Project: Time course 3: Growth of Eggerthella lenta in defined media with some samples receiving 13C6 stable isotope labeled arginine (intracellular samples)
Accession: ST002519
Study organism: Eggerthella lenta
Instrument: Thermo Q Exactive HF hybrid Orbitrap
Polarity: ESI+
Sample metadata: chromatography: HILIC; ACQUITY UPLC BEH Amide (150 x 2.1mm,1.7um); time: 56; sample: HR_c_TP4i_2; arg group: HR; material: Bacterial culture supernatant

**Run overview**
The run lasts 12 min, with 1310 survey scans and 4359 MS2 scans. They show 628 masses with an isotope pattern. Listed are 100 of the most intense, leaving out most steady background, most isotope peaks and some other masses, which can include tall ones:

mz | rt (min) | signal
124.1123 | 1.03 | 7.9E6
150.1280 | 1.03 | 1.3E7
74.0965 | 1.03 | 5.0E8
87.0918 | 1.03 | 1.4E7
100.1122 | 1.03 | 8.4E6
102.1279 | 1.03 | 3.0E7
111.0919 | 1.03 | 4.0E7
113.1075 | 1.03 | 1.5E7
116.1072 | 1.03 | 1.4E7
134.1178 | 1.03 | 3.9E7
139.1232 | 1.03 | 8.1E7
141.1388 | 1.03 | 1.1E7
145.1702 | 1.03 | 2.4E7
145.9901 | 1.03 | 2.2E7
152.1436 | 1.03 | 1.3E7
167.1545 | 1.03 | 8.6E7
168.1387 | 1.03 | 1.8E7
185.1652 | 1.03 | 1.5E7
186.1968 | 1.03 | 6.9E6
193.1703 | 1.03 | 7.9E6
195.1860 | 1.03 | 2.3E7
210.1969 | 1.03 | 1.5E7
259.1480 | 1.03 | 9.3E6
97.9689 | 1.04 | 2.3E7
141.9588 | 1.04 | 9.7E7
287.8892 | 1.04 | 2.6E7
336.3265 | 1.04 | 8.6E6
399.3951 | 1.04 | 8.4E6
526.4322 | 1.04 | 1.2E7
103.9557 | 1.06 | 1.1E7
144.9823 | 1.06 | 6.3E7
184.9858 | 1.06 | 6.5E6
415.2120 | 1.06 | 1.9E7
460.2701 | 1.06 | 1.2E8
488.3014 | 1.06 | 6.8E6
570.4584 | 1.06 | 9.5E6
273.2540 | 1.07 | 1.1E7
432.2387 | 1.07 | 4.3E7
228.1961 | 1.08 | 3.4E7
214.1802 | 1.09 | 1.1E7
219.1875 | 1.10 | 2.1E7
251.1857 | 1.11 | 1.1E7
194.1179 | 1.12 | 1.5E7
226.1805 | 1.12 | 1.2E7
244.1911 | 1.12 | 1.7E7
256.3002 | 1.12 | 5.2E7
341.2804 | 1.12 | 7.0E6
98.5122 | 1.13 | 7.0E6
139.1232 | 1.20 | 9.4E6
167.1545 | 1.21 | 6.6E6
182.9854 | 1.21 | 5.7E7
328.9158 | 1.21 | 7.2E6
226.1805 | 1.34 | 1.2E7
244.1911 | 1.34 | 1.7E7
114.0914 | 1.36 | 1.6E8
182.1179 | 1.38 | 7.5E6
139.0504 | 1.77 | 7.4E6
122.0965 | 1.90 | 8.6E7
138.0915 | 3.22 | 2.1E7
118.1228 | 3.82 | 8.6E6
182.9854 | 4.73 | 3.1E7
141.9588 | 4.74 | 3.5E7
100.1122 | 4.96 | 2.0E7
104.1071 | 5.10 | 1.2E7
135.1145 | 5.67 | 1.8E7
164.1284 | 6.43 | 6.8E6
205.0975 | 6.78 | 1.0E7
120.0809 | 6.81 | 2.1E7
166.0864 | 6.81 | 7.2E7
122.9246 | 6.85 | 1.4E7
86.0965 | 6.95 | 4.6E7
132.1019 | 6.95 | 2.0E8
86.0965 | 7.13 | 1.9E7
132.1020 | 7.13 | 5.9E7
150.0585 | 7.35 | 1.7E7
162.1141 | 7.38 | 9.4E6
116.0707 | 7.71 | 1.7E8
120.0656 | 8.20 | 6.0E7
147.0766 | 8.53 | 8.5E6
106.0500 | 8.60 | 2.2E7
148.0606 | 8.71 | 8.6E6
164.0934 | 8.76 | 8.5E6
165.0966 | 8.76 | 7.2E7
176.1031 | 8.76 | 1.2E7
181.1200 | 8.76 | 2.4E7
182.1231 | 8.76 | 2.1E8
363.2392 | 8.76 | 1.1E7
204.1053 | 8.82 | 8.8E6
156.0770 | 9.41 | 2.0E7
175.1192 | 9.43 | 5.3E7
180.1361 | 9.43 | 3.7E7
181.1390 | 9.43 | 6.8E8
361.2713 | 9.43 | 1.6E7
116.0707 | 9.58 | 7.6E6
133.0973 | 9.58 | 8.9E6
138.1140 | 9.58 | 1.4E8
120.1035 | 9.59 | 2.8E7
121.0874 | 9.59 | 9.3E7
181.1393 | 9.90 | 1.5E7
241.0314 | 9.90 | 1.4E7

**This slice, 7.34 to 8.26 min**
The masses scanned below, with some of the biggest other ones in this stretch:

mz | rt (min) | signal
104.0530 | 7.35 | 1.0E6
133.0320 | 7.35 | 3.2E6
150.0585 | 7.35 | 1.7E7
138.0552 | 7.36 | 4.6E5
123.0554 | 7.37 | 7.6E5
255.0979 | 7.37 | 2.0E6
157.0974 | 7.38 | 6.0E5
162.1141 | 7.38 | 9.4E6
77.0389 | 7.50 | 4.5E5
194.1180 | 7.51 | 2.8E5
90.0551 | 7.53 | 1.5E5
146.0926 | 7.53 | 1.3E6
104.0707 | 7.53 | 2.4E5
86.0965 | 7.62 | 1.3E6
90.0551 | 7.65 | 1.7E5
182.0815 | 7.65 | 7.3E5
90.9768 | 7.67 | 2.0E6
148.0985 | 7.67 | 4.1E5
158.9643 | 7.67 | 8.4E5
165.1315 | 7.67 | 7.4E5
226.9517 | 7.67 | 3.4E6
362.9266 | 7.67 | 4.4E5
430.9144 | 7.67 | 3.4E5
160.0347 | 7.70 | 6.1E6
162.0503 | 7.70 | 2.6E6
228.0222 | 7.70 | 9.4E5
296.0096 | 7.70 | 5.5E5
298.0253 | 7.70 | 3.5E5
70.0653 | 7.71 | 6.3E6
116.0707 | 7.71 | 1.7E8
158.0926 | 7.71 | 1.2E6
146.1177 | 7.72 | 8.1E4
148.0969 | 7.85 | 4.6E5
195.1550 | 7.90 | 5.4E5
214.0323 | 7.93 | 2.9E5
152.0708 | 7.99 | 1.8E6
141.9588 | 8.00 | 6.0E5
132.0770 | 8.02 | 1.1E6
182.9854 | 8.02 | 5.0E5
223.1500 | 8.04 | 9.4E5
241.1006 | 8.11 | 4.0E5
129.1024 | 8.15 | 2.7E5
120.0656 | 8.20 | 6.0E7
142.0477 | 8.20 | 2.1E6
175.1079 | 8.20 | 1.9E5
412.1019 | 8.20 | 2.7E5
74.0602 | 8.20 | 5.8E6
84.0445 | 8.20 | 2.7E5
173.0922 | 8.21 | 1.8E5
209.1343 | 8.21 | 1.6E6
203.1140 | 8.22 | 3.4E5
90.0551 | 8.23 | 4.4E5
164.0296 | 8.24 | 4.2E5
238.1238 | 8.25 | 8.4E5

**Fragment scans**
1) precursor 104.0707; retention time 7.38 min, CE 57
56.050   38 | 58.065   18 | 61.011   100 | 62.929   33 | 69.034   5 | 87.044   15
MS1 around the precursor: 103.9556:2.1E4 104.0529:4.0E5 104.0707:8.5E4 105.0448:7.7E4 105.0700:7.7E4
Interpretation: Ion formula C4H10NO2+; adduct and structure open. A better scan would help confirm this. Some main peaks are unassigned, so the spectrum may be mixed. The spectrum may be mixed.

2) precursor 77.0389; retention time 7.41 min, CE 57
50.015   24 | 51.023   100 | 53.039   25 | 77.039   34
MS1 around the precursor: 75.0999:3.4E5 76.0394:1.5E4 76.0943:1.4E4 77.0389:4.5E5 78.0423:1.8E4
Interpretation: Ion formula C6H5+; adduct and structure open. Possibly formed in the source. Confidence 0.91.
Peak assignments:
77.039 precursor
51.023 C4H3+
50.015 C4H2+•

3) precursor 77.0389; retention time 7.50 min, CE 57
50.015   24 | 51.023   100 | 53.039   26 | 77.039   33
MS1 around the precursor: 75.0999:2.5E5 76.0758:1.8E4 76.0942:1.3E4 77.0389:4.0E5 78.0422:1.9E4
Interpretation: Ion formula C6H5+; adduct and structure open. Possibly formed in the source. Confidence 0.91.
Peak assignments:
77.039 precursor
51.023 C4H3+
50.015 C4H2+•

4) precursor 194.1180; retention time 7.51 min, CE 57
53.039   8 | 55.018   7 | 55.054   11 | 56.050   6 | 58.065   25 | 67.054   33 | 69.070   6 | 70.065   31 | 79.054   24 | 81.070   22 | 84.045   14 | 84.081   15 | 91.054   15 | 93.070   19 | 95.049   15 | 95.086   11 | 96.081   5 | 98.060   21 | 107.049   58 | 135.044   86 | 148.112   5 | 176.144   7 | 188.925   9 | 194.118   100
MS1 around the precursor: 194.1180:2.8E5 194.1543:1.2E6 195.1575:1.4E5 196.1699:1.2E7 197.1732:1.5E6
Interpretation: C11H16NO2+; most likely C11H15NO2 as [M+H]+. No structure assigned. Confidence 0.75. The spectrum may be mixed.
Peak assignments:
194.118 precursor
148.112 C10H14N+
135.044 C8H7O2+
107.049 C7H7O+
98.060 C5H8NO+
96.081 C6H10N+
95.086 C7H11+
95.049 C6H7O+
93.070 C7H9+
91.054 C7H7+
84.081 C5H10N+
84.045 C4H6NO+
81.070 C6H9+
79.054 C6H7+
70.065 C4H8N+
69.070 C5H9+
67.054 C5H7+
58.065 C3H8N+
56.050 C3H6N+
55.054 C4H7+
55.018 C3H3O+
53.039 C4H5+

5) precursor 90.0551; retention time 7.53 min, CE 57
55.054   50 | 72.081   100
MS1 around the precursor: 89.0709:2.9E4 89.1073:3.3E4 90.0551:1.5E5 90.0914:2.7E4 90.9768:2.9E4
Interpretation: Ion formula probably C3H8NO2+. Some main peaks are unassigned, so the spectrum may be mixed.

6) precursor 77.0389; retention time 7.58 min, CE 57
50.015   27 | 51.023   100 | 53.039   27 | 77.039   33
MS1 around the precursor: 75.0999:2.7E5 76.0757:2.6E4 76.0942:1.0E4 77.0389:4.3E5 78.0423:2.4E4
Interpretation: Ion formula C6H5+; adduct and structure open. Possibly formed in the source. Confidence 0.91.
Peak assignments:
77.039 precursor
51.023 C4H3+
50.015 C4H2+•

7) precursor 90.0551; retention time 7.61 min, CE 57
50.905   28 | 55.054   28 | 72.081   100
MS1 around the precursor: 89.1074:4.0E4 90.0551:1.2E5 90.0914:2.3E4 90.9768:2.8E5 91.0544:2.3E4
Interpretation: Ion formula probably C3H8NO2+. Some main peaks are unassigned, so the spectrum may be mixed.

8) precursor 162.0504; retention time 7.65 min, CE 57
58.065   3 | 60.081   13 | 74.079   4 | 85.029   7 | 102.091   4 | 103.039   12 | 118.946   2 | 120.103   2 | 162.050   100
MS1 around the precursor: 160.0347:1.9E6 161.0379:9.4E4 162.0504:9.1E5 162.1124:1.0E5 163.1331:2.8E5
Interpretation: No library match. Formula: undetermined.

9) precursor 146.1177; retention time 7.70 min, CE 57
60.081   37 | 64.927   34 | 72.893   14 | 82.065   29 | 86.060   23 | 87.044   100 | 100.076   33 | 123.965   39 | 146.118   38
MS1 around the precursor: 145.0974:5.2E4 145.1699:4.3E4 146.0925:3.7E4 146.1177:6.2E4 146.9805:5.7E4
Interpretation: Ion formula C7H16NO2+; adduct and structure open. A better scan would help confirm this. Confidence 0.98.
Peak assignments:
146.118 precursor
100.076 C5H10NO+
87.044 C4H7O2+
86.060 C4H8NO+
82.065 C5H8N+
60.081 C3H10N+

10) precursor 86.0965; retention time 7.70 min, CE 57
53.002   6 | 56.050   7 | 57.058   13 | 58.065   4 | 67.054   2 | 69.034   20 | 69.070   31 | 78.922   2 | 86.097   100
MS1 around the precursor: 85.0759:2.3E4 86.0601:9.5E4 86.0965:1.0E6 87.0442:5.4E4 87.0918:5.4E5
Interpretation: C5H12N+; most likely C5H11N as [M+H]+. No structure assigned. Confidence 0.79.
Peak assignments:
86.097 precursor
69.070 C5H9+
58.065 C3H8N+
56.050 C3H6N+
Possible structures for C5H11N [M+H]+ (probability):
pentan-2-imine, CCCC(C)=N (0.07)
Piperidine, C1CCNCC1 (0.07)
something else (0.86)

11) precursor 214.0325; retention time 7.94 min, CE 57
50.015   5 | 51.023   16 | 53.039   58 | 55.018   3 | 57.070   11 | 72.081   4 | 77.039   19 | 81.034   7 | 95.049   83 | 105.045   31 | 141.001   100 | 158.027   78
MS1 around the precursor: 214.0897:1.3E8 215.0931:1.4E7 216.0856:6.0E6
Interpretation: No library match. Formula: undetermined. The spectrum may be mixed.

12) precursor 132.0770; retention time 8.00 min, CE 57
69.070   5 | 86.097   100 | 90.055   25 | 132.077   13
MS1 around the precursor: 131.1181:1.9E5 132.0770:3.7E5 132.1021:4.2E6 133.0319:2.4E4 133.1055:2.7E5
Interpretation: Ion formula C4H10N3O2+; adduct and structure open. Some main peaks are unassigned, so the spectrum may be mixed. The spectrum may be mixed.

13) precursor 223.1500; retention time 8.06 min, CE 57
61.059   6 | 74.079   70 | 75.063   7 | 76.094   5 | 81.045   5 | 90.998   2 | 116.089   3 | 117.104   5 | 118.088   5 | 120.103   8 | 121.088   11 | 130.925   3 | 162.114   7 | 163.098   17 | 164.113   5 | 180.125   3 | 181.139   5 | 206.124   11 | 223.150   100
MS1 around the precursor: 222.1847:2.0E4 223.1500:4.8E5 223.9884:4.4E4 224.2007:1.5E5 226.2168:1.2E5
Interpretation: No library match. Formula: undetermined. Mass differences fit NH3 to 206.124.

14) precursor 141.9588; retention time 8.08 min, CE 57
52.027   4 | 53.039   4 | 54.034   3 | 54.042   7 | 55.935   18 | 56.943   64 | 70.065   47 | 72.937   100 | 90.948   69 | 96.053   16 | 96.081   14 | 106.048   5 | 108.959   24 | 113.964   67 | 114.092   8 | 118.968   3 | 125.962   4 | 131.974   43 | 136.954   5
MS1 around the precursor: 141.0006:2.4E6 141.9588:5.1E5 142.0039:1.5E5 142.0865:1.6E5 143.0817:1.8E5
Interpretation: Reads as inorganic or metal-containing ion. Confidence 0.80.

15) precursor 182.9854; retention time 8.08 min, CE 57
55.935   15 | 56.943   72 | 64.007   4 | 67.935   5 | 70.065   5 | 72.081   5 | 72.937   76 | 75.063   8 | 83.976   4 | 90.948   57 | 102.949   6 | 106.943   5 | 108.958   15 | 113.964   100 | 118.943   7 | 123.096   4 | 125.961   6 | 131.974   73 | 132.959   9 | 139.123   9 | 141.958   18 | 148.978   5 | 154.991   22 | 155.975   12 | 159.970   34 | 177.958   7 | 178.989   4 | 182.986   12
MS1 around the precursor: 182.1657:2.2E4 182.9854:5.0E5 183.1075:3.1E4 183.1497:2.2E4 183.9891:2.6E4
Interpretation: Reads as inorganic or metal-containing ion. Confidence 0.80.

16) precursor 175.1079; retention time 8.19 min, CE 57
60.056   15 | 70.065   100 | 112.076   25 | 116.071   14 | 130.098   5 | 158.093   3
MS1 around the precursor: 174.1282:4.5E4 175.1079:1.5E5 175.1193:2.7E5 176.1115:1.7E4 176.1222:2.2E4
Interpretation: C7H15N2O3+; most likely C7H14N2O3 as [M+H]+. No structure assigned. Confidence 0.79. Likely class: Carboxylic acids and derivatives. The spectrum may be mixed.
Peak assignments:
116.071 C5H10NO2+
112.076 C6H10NO+
70.065 C4H8N+

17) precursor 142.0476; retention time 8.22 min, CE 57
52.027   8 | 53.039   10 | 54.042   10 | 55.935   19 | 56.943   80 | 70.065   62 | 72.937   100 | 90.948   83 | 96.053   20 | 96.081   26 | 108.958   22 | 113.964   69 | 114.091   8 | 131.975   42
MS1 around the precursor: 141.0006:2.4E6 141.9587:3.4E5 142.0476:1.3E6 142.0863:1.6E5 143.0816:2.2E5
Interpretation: Ion formula probably C4H9NNaO3+. Some main peaks are unassigned, so the spectrum may be mixed.

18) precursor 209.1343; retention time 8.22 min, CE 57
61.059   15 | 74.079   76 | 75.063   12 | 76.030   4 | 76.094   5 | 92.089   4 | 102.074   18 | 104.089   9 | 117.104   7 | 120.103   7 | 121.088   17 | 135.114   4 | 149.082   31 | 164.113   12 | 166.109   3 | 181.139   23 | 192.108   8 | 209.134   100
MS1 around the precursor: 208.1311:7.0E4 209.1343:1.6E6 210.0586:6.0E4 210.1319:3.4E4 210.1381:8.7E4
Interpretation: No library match. Formula: undetermined. Mass differences fit NH3 to 192.108, CO to 181.139, CH3NO to 164.113.

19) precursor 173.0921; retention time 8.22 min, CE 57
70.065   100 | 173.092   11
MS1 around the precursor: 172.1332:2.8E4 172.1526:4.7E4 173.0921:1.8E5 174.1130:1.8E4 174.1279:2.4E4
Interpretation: C7H13N2O3+; most likely C7H12N2O3 as [M+H]+. No structure assigned. Confidence 0.76.
Peak assignments:
173.092 precursor
70.065 C4H8N+
Possible structures for C7H12N2O3 [M+H]+ (probability):
Glycyl-L-proline, NCC(=O)N1CCCC1C(=O)O (0.07)
H-pro-gly-oh, O=C(O)CNC(=O)C1CCCN1 (0.03)
something else (0.90)

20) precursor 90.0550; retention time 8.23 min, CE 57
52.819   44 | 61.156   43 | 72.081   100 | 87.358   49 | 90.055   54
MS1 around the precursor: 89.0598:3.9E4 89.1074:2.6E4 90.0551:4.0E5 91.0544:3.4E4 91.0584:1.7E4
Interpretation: Ion formula C3H8NO2+; adduct and structure open. A better scan would help confirm this. Some main peaks are unassigned, so the spectrum may be mixed.

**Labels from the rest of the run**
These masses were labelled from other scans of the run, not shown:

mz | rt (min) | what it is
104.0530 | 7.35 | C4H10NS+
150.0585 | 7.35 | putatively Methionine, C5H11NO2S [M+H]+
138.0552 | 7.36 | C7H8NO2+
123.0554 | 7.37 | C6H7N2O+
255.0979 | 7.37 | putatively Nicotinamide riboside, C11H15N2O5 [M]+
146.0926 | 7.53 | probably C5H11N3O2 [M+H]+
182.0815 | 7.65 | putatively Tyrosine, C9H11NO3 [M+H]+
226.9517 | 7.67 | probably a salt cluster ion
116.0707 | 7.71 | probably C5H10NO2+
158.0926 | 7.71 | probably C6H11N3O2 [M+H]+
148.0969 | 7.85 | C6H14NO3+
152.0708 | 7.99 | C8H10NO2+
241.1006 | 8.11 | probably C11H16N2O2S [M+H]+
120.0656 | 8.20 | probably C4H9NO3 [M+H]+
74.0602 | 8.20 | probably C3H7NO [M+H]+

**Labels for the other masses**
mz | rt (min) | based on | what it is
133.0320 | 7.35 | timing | probably [M+H-NH3]+ of the molecule that gives 150.0585 (putatively Methionine)
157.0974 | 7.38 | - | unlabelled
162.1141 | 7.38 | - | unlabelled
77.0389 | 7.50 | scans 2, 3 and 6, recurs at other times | C6H5+ (perhaps background, or a peak's tail)
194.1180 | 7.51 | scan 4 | probably C11H15NO2 [M+H]+ (the spectrum may be mixed)
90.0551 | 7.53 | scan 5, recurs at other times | tentatively C3H8NO2+ (the spectrum may be mixed) (perhaps background, or a peak's tail)
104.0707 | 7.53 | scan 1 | probably C4H10NO2+ (the spectrum may be mixed)
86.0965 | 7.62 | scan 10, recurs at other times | probably C5H11N [M+H]+ (perhaps background, or a peak's tail)
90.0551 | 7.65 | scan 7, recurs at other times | tentatively C3H8NO2+ (the spectrum may be mixed) (perhaps background, or a peak's tail)
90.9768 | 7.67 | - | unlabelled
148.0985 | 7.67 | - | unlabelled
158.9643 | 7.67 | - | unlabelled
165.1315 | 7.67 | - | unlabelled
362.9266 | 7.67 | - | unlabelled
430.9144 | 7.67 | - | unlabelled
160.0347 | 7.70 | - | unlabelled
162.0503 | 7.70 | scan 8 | unlabelled
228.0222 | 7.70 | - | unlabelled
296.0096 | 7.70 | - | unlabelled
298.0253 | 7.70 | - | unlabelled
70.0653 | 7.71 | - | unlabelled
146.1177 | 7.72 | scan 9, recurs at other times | probably C7H16NO2+ (perhaps background, or a peak's tail)
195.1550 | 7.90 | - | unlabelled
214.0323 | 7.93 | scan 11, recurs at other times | unlabelled (perhaps background, or a peak's tail)
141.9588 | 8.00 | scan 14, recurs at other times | probably an inorganic or metal-containing ion (perhaps background, or a peak's tail)
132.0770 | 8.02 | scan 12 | probably C4H10N3O2+ (the spectrum may be mixed)
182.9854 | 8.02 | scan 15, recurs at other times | probably an inorganic or metal-containing ion (perhaps background, or a peak's tail)
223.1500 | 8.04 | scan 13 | unlabelled
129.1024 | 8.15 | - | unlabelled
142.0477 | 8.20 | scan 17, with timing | probably [M+Na]+ of the molecule that gives 120.0656 (C4H9NO3)
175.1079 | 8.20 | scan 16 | probably C7H14N2O3 [M+H]+ (the spectrum may be mixed)
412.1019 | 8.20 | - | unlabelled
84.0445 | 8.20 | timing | probably [M+H-2H2O]+ of the molecule that gives 120.0656 (C4H9NO3)
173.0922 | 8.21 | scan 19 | probably C7H12N2O3 [M+H]+
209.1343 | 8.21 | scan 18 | unlabelled
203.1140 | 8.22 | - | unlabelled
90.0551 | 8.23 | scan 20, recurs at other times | probably C3H8NO2+ (the spectrum may be mixed) (perhaps background, or a peak's tail)
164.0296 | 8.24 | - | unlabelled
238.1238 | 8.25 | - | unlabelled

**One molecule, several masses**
- At 7.35 min, 2 masses probably come from one molecule, putatively Methionine (C5H11NO2S): 150.0585 [M+H]+ and 133.0320 [M+H-NH3]+.
- At 8.20 min, 3 masses probably come from one molecule, C4H9NO3: 120.0656 [M+H]+, 142.0477 [M+Na]+ and 84.0445 [M+H-2H2O]+.